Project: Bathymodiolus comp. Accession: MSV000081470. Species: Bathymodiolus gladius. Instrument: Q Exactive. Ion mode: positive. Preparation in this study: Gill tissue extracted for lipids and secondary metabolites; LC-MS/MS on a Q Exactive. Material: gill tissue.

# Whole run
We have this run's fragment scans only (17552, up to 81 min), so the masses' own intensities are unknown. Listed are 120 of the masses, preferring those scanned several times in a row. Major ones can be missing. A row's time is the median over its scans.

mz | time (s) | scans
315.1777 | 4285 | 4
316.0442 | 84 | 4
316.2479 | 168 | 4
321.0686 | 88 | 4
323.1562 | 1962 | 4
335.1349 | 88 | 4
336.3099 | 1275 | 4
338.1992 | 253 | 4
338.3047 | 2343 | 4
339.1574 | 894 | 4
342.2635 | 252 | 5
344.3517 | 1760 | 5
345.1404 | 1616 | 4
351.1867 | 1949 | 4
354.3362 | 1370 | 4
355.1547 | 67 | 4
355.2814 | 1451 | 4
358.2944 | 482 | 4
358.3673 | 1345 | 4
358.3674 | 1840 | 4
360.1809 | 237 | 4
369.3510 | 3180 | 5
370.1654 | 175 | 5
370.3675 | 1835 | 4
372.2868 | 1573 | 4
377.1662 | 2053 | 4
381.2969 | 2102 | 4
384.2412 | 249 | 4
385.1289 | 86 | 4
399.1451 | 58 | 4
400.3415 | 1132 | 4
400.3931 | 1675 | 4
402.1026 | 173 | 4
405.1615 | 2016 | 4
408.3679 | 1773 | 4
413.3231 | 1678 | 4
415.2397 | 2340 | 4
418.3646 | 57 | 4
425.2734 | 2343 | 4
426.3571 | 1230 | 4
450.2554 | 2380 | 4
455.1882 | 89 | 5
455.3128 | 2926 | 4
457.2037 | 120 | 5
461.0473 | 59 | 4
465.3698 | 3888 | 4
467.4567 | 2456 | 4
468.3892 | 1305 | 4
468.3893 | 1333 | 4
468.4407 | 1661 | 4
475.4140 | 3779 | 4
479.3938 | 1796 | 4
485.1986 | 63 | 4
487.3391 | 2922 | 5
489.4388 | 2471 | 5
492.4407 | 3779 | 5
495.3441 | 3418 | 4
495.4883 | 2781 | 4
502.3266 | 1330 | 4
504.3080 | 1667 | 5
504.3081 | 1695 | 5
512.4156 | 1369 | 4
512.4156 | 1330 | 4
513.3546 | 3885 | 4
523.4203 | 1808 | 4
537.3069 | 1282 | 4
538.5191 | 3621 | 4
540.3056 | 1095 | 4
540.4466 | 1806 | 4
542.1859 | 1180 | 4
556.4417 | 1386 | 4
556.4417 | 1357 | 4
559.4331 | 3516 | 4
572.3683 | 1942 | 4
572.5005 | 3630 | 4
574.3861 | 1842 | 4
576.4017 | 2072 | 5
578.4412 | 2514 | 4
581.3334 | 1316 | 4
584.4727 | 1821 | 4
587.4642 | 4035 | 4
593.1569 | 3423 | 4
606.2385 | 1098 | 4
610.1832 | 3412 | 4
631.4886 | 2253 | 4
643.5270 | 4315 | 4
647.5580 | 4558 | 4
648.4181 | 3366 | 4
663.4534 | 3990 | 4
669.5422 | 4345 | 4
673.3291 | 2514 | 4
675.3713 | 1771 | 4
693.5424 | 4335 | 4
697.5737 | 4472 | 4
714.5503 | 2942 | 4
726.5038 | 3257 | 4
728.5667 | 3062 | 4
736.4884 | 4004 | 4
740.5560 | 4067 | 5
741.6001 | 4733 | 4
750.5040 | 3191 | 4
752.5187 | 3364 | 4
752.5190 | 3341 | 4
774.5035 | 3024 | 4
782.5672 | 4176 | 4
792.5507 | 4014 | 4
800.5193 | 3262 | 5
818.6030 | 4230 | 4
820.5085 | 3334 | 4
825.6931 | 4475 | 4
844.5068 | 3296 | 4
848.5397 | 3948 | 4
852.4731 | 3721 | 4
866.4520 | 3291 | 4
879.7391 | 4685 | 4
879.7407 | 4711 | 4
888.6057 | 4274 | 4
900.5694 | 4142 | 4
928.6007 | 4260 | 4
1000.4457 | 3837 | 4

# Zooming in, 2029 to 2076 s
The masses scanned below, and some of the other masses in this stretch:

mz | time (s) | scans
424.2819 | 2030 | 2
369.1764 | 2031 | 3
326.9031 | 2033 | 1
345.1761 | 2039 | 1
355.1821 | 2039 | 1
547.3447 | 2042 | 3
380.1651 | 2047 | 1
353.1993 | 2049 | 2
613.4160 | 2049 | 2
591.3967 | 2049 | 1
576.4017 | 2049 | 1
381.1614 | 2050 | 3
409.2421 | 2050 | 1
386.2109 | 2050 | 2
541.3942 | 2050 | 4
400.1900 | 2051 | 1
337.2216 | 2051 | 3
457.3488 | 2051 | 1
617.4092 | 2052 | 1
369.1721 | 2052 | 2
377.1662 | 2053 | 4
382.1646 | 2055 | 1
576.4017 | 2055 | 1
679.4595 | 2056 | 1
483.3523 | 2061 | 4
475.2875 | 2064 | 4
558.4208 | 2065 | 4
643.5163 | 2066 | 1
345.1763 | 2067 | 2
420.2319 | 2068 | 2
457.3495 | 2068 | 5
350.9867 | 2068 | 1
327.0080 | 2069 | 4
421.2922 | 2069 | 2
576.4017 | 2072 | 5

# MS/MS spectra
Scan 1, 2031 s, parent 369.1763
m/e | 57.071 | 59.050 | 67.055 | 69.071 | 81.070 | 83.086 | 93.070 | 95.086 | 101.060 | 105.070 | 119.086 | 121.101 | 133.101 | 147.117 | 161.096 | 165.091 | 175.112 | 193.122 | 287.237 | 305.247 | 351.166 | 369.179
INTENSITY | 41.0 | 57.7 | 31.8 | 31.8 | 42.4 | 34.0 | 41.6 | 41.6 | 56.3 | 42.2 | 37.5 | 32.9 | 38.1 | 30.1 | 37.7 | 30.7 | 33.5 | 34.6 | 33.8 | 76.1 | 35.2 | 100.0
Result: Losses from the precursor: H2O to 351.166. By mass alone: 147.117 C11H15+, 133.101 C10H13+, 121.101 C9H13+, 119.086 C9H11+, 105.070 C8H9+, 101.060 C5H9O2+, 95.086 C7H11+, 93.070 C7H9+, 83.086 C6H11+, 81.070 C6H9+, 69.071 C5H9+, 57.071 C4H9+. No confident formula. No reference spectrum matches.

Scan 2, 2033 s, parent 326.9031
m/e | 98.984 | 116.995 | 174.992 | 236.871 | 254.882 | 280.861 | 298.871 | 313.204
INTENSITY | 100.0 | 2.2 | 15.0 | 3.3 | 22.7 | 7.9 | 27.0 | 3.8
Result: Reads as inorganic or metal-containing ion.

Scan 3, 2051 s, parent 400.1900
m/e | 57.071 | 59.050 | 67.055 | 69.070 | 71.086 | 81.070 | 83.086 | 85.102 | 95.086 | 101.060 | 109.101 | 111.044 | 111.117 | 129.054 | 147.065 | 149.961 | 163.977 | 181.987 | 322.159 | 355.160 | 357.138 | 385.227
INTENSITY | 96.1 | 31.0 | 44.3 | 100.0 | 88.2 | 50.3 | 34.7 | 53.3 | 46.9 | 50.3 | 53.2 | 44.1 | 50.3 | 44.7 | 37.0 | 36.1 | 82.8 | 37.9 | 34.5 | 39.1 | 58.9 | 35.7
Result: By mass alone: 111.117 C8H15+, 111.044 C6H7O2+, 109.101 C8H13+, 101.060 C5H9O2+, 95.086 C7H11+, 85.102 C6H13+, 83.086 C6H11+, 81.070 C6H9+, 71.086 C5H11+, 69.070 C5H9+, 67.055 C5H7+, 59.050 C3H7O+. No confident formula. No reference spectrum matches.

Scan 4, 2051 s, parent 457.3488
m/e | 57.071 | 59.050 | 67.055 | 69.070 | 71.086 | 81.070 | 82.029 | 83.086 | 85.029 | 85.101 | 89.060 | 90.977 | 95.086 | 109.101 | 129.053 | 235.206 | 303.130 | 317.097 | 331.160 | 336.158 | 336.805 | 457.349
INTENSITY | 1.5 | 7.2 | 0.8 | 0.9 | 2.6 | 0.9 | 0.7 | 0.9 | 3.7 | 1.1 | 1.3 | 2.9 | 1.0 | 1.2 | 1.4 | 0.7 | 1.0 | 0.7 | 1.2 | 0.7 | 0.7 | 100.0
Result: By mass alone: 109.101 C8H13+, 95.086 C7H11+, 89.060 C4H9O2+, 85.101 C6H13+, 85.029 C4H5O2+, 83.086 C6H11+, 82.029 C4H4NO+, 81.070 C6H9+, 71.086 C5H11+, 69.070 C5H9+. No confident formula. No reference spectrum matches.

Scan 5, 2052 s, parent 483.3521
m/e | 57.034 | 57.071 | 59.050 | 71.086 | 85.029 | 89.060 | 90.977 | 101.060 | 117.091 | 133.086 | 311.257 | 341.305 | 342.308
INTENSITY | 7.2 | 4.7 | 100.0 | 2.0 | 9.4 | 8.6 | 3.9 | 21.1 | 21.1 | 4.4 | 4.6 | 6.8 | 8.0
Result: Tentatively PPG (8), CC(O)COC(C)COC(C)COC(C)COC(C)COC(C)COC(C)COC(C)CO (C24H50O9, [M+H]+). Likely class: Organooxygen compounds.
Candidates for C24H50O9 [M+H]+, with the chance of each:
  PPG (8), CC(O)COC(C)COC(C)COC(C)COC(C)COC(C)COC(C)COC(C)CO 50%
  CC(O)COC(C)COC(C)COC(C)COCC(C)OCC(C)OCC(C)OCC(C)O 7%
  CC(O)COCC(C)OC(C)(C)OC(C)COCC(C)OC(C)(C)OC(C)COCC(C)O 3%
  other 40%
Annotated peaks:
  341.305 C21H41O3+
  133.086 C6H13O3+
  117.091 C6H13O2+
  101.060 C5H9O2+
  89.060 C4H9O2+
  85.029 C4H5O2+
  59.050 C3H7O+
  57.071 C4H9+
  57.034 C3H5O+

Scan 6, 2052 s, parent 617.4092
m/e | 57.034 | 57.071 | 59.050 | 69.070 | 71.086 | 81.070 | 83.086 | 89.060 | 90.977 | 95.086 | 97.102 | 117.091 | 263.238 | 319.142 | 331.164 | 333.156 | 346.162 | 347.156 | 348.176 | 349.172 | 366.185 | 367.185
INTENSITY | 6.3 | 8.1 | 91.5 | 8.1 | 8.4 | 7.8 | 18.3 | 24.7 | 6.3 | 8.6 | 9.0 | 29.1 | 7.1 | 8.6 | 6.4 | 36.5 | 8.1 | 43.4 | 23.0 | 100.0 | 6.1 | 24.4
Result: By mass alone: 117.091 C6H13O2+, 97.102 C7H13+, 95.086 C7H11+, 89.060 C4H9O2+, 83.086 C6H11+, 81.070 C6H9+, 69.070 C5H9+, 57.034 C3H5O+. No confident formula. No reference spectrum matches.

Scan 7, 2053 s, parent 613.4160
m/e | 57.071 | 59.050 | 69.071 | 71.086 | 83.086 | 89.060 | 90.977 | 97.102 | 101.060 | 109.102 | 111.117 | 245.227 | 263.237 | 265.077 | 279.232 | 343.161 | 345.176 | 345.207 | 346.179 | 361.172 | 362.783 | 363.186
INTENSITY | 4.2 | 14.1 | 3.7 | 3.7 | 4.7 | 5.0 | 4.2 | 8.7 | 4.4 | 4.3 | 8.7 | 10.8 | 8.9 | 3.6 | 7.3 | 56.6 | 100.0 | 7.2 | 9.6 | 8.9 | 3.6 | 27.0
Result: By mass alone: 111.117 C8H15+, 97.102 C7H13+. No confident formula. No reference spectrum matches.

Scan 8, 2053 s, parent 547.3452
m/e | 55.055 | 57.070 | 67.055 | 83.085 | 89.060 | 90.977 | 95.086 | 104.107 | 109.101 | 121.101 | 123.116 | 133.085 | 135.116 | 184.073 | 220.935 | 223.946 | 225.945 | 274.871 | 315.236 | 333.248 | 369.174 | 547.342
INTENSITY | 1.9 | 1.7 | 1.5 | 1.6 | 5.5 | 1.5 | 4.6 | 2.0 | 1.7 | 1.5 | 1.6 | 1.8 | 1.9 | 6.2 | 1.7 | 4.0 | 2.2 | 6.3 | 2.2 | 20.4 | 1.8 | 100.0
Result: By mass alone: 109.101 C8H13+, 104.107 C5H14NO+, 95.086 C7H11+, 89.060 C4H9O2+, 83.085 C6H11+, 67.055 C5H7+, 57.070 C4H9+, 55.055 C4H7+. No confident formula. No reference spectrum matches.

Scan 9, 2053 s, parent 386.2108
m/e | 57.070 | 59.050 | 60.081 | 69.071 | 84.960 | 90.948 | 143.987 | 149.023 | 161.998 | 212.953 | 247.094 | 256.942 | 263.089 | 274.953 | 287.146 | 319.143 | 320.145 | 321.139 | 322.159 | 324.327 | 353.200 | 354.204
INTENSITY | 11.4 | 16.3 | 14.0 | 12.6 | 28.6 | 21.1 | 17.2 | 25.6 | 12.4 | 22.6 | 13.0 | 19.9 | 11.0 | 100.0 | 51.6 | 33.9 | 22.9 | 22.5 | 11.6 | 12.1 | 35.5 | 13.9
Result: By mass alone: 149.023 C8H5O3+, 69.071 C5H9+, 60.081 C3H10N+, 57.070 C4H9+. No confident formula. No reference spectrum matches.

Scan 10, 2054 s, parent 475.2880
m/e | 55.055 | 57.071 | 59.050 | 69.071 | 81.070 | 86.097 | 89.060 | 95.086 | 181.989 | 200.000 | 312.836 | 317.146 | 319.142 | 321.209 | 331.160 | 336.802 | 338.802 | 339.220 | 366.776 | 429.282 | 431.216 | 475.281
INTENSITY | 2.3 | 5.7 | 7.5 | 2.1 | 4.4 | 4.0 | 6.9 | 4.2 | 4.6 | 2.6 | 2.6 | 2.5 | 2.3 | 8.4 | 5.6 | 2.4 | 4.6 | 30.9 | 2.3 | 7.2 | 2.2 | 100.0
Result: By mass alone: 95.086 C7H11+, 89.060 C4H9O2+, 86.097 C5H12N+, 81.070 C6H9+, 69.071 C5H9+, 59.050 C3H7O+, 57.071 C4H9+, 55.055 C4H7+. No confident formula. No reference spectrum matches.

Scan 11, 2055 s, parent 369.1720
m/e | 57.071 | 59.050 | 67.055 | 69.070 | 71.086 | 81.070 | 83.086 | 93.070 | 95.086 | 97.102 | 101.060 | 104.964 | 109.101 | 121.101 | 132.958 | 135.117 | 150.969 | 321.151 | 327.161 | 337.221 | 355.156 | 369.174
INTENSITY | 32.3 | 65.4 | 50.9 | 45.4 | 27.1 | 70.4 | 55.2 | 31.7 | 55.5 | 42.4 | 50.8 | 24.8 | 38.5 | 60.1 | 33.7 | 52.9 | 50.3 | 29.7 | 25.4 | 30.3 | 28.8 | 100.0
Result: By mass alone: 135.117 C10H15+, 121.101 C9H13+, 109.101 C8H13+, 101.060 C5H9O2+, 97.102 C7H13+, 95.086 C7H11+, 93.070 C7H9+, 83.086 C6H11+, 81.070 C6H9+, 71.086 C5H11+, 69.070 C5H9+, 67.055 C5H7+, 59.050 C3H7O+. No confident formula. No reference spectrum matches.

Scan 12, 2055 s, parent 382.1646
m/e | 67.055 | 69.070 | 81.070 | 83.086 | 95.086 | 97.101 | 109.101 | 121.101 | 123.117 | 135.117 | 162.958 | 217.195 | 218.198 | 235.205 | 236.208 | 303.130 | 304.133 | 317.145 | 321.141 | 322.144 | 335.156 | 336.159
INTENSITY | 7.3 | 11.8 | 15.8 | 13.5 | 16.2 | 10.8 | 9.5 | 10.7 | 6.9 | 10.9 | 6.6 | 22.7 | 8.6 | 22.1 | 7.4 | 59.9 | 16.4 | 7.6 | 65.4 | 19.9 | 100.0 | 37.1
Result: By mass alone: 135.117 C10H15+, 123.117 C9H15+, 121.101 C9H13+, 109.101 C8H13+, 97.101 C7H13+, 95.086 C7H11+, 83.086 C6H11+, 81.070 C6H9+, 69.070 C5H9+, 67.055 C5H7+. No confident formula. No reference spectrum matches.

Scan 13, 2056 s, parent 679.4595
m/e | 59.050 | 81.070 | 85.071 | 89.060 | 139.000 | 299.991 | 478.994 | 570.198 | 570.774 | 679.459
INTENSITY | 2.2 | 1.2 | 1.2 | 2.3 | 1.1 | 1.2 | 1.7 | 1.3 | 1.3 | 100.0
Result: Ion formula probably C33H68NaO12+. Another ion of the same compound would help confirm this.

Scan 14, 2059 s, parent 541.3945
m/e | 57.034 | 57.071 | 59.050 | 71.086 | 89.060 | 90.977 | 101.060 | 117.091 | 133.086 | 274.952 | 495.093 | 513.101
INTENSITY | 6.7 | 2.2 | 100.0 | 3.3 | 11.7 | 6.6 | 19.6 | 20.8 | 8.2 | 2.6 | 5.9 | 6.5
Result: Tentatively PPG (9), CC(O)COC(C)COC(C)COC(C)COC(C)COC(C)COC(C)COC(C)COC(C)CO (C27H56O10, [M+H]+). Likely class: Organooxygen compounds.
Candidates for C27H56O10 [M+H]+, with the chance of each:
  PPG (9), CC(O)COC(C)COC(C)COC(C)COC(C)COC(C)COC(C)COC(C)COC(C)CO 62%
  other 38%
Annotated peaks:
  133.086 C6H13O3+
  117.091 C6H13O2+
  101.060 C5H9O2+
  89.060 C4H9O2+
  59.050 C3H7O+
  57.034 C3H5O+

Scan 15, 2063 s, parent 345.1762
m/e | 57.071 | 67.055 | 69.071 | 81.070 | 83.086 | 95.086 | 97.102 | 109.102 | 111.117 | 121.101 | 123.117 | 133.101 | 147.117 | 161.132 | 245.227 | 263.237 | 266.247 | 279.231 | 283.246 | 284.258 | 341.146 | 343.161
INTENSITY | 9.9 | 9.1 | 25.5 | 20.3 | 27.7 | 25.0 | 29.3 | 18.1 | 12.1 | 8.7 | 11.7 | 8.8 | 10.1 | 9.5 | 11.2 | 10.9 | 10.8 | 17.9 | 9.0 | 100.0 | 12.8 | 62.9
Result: By mass alone: 133.101 C10H13+, 123.117 C9H15+, 121.101 C9H13+, 111.117 C8H15+, 109.102 C8H13+, 97.102 C7H13+, 95.086 C7H11+, 83.086 C6H11+, 81.070 C6H9+, 69.071 C5H9+, 67.055 C5H7+, 57.071 C4H9+. No confident formula. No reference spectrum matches.

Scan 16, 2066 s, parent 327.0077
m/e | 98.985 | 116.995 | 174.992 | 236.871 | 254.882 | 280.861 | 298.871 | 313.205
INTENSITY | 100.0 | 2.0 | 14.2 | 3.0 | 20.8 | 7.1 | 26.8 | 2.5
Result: Ion formula probably C9H19Cl3O4P+. Likely class: Organic phosphoric acids and derivatives.
Candidates for C9H18Cl3O4P [M+H]+, with the chance of each:
  Tris(1-chloro-2-propyl)phosphate, CC(CCl)OP(=O)(OC(C)CCl)OC(C)CCl 22%
  other 78%

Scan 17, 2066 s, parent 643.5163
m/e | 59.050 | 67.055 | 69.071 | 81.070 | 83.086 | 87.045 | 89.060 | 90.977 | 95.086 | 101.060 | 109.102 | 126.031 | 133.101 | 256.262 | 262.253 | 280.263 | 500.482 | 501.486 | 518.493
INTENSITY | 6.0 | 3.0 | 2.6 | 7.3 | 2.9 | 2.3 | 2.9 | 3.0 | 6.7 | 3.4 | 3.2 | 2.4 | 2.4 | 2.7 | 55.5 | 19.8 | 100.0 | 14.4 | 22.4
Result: Tentatively CCCCCCCCCC=CCCC=CC(O)C(COP(=O)(O)CCN)NC(=O)CCCCCCCCCCCCCCC or a related isomer (C36H71N2O5P, [M+H]+). Likely class: Sphingolipids.
Candidates for C36H71N2O5P [M+H]+, with the chance of each:
  CCCCCCCCCC=CCCC=CC(O)C(COP(=O)(O)CCN)NC(=O)CCCCCCCCCCCCCCC 38%
  other 62%
Annotated peaks:
  518.493 C34H64NO2+
  500.482 C34H62NO+
  280.263 C18H34NO+
  262.253 C18H32N+
  95.086 C7H11+
  81.070 C6H9+
  59.050 C3H7O+

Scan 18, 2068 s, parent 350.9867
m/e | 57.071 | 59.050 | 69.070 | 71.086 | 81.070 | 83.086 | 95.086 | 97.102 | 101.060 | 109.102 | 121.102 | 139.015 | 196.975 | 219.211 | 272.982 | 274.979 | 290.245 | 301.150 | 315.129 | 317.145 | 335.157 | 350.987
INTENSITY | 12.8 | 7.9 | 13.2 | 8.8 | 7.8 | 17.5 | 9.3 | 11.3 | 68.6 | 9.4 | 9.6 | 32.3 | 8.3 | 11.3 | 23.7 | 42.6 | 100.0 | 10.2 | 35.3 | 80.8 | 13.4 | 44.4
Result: Ion formula probably C9H18Cl3NaO4P+. The selected precursor is its M+2 isotope peak.

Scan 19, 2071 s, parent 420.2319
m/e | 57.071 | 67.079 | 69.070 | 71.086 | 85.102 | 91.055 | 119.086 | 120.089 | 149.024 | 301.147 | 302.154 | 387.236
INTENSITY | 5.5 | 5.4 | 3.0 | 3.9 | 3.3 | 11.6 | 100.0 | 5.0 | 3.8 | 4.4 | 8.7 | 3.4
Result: By mass alone: 119.086 C9H11+, 91.055 C7H7+. No confident formula. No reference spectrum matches.

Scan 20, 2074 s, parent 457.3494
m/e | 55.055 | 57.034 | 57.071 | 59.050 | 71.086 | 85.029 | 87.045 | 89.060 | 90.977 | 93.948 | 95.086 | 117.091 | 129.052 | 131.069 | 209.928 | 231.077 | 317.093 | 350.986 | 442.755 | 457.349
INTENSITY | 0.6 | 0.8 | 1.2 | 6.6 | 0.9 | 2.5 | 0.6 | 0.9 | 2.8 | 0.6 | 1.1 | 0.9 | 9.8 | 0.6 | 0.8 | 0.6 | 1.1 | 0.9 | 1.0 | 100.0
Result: By mass alone: 117.091 C6H13O2+, 95.086 C7H11+, 89.060 C4H9O2+, 85.029 C4H5O2+, 71.086 C5H11+, 59.050 C3H7O+, 57.034 C3H5O+, 55.055 C4H7+. No confident formula. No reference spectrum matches.

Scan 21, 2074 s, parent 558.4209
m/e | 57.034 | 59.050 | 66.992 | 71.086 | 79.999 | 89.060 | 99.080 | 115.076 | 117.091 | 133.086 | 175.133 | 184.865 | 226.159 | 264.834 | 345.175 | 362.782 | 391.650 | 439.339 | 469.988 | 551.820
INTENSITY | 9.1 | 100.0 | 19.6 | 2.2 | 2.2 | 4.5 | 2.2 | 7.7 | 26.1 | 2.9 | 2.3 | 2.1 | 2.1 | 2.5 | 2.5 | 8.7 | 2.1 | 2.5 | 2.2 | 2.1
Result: Tentatively PPG (9), CC(O)COC(C)COC(C)COC(C)COC(C)COC(C)COC(C)COC(C)COC(C)CO (C27H56O10, [M+NH4]+). Likely class: Organooxygen compounds.
Candidates for C27H56O10 [M+NH4]+, with the chance of each:
  PPG (9), CC(O)COC(C)COC(C)COC(C)COC(C)COC(C)COC(C)COC(C)COC(C)CO 57%
  other 43%
Annotated peaks:
  117.091 C6H13O2+
  115.076 C6H11O2+
  89.060 C4H9O2+
  59.050 C3H7O+
  57.034 C3H5O+

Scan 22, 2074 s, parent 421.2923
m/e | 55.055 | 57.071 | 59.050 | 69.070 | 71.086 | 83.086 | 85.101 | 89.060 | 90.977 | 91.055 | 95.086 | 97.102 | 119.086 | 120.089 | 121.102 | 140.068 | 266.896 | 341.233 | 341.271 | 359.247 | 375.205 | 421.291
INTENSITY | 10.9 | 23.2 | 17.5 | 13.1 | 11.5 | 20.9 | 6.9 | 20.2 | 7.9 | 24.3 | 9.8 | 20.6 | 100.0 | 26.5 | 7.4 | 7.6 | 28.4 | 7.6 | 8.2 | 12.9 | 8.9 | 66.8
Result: By mass alone: 121.102 C9H13+, 119.086 C9H11+, 97.102 C7H13+, 95.086 C7H11+, 91.055 C7H7+, 89.060 C4H9O2+, 85.101 C6H13+, 83.086 C6H11+, 71.086 C5H11+, 69.070 C5H9+. No confident formula. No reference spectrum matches.

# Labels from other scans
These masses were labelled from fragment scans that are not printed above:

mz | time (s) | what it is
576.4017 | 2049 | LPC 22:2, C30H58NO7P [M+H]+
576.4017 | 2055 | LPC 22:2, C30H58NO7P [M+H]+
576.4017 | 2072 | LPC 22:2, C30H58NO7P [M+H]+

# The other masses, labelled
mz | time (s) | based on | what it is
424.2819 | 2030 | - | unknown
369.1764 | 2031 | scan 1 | unknown
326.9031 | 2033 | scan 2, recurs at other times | probably an inorganic or metal-containing ion (perhaps background, or a peak's tail)
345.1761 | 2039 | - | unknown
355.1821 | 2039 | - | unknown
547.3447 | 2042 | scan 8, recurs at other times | unknown (perhaps background, or a peak's tail)
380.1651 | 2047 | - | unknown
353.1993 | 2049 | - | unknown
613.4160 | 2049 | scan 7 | unknown
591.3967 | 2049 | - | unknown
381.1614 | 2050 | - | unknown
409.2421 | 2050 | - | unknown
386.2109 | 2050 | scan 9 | unknown
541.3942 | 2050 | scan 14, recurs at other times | tentatively PPG (9), C27H56O10 [M+H]+, usually a lab contaminant (perhaps background, or a peak's tail)
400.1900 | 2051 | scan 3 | unknown
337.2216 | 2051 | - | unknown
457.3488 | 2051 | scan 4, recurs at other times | unknown (perhaps background, or a peak's tail)
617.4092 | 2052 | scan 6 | unknown
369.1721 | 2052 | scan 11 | unknown
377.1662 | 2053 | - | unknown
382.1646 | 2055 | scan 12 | unknown
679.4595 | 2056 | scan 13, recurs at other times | tentatively C33H68NaO12+ (perhaps background, or a peak's tail)
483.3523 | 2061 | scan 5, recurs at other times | tentatively PPG (8), C24H50O9 [M+H]+, usually a lab contaminant (perhaps background, or a peak's tail)
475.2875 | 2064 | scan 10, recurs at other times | unknown (perhaps background, or a peak's tail)
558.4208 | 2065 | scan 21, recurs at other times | tentatively PPG (9), C27H56O10 [M+NH4]+, usually a lab contaminant (perhaps background, or a peak's tail)
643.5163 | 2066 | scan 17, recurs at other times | tentatively CCCCCCCCCC=CCCC=CC(O)C(COP(=O)(O)CCN)NC(=O)CCCCCCCCCCCCCCC or an isomer, C36H71N2O5P [M+H]+ (perhaps background, or a peak's tail)
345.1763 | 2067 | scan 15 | unknown
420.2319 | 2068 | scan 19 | unknown
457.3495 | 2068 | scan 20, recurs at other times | unknown (perhaps background, or a peak's tail)
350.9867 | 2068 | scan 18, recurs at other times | perhaps an isotope peak of C9H18Cl3NaO4P+ (perhaps background, or a peak's tail)
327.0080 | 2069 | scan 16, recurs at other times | tentatively C9H19Cl3O4P+ (perhaps background, or a peak's tail)
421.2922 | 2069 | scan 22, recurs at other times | unknown (perhaps background, or a peak's tail)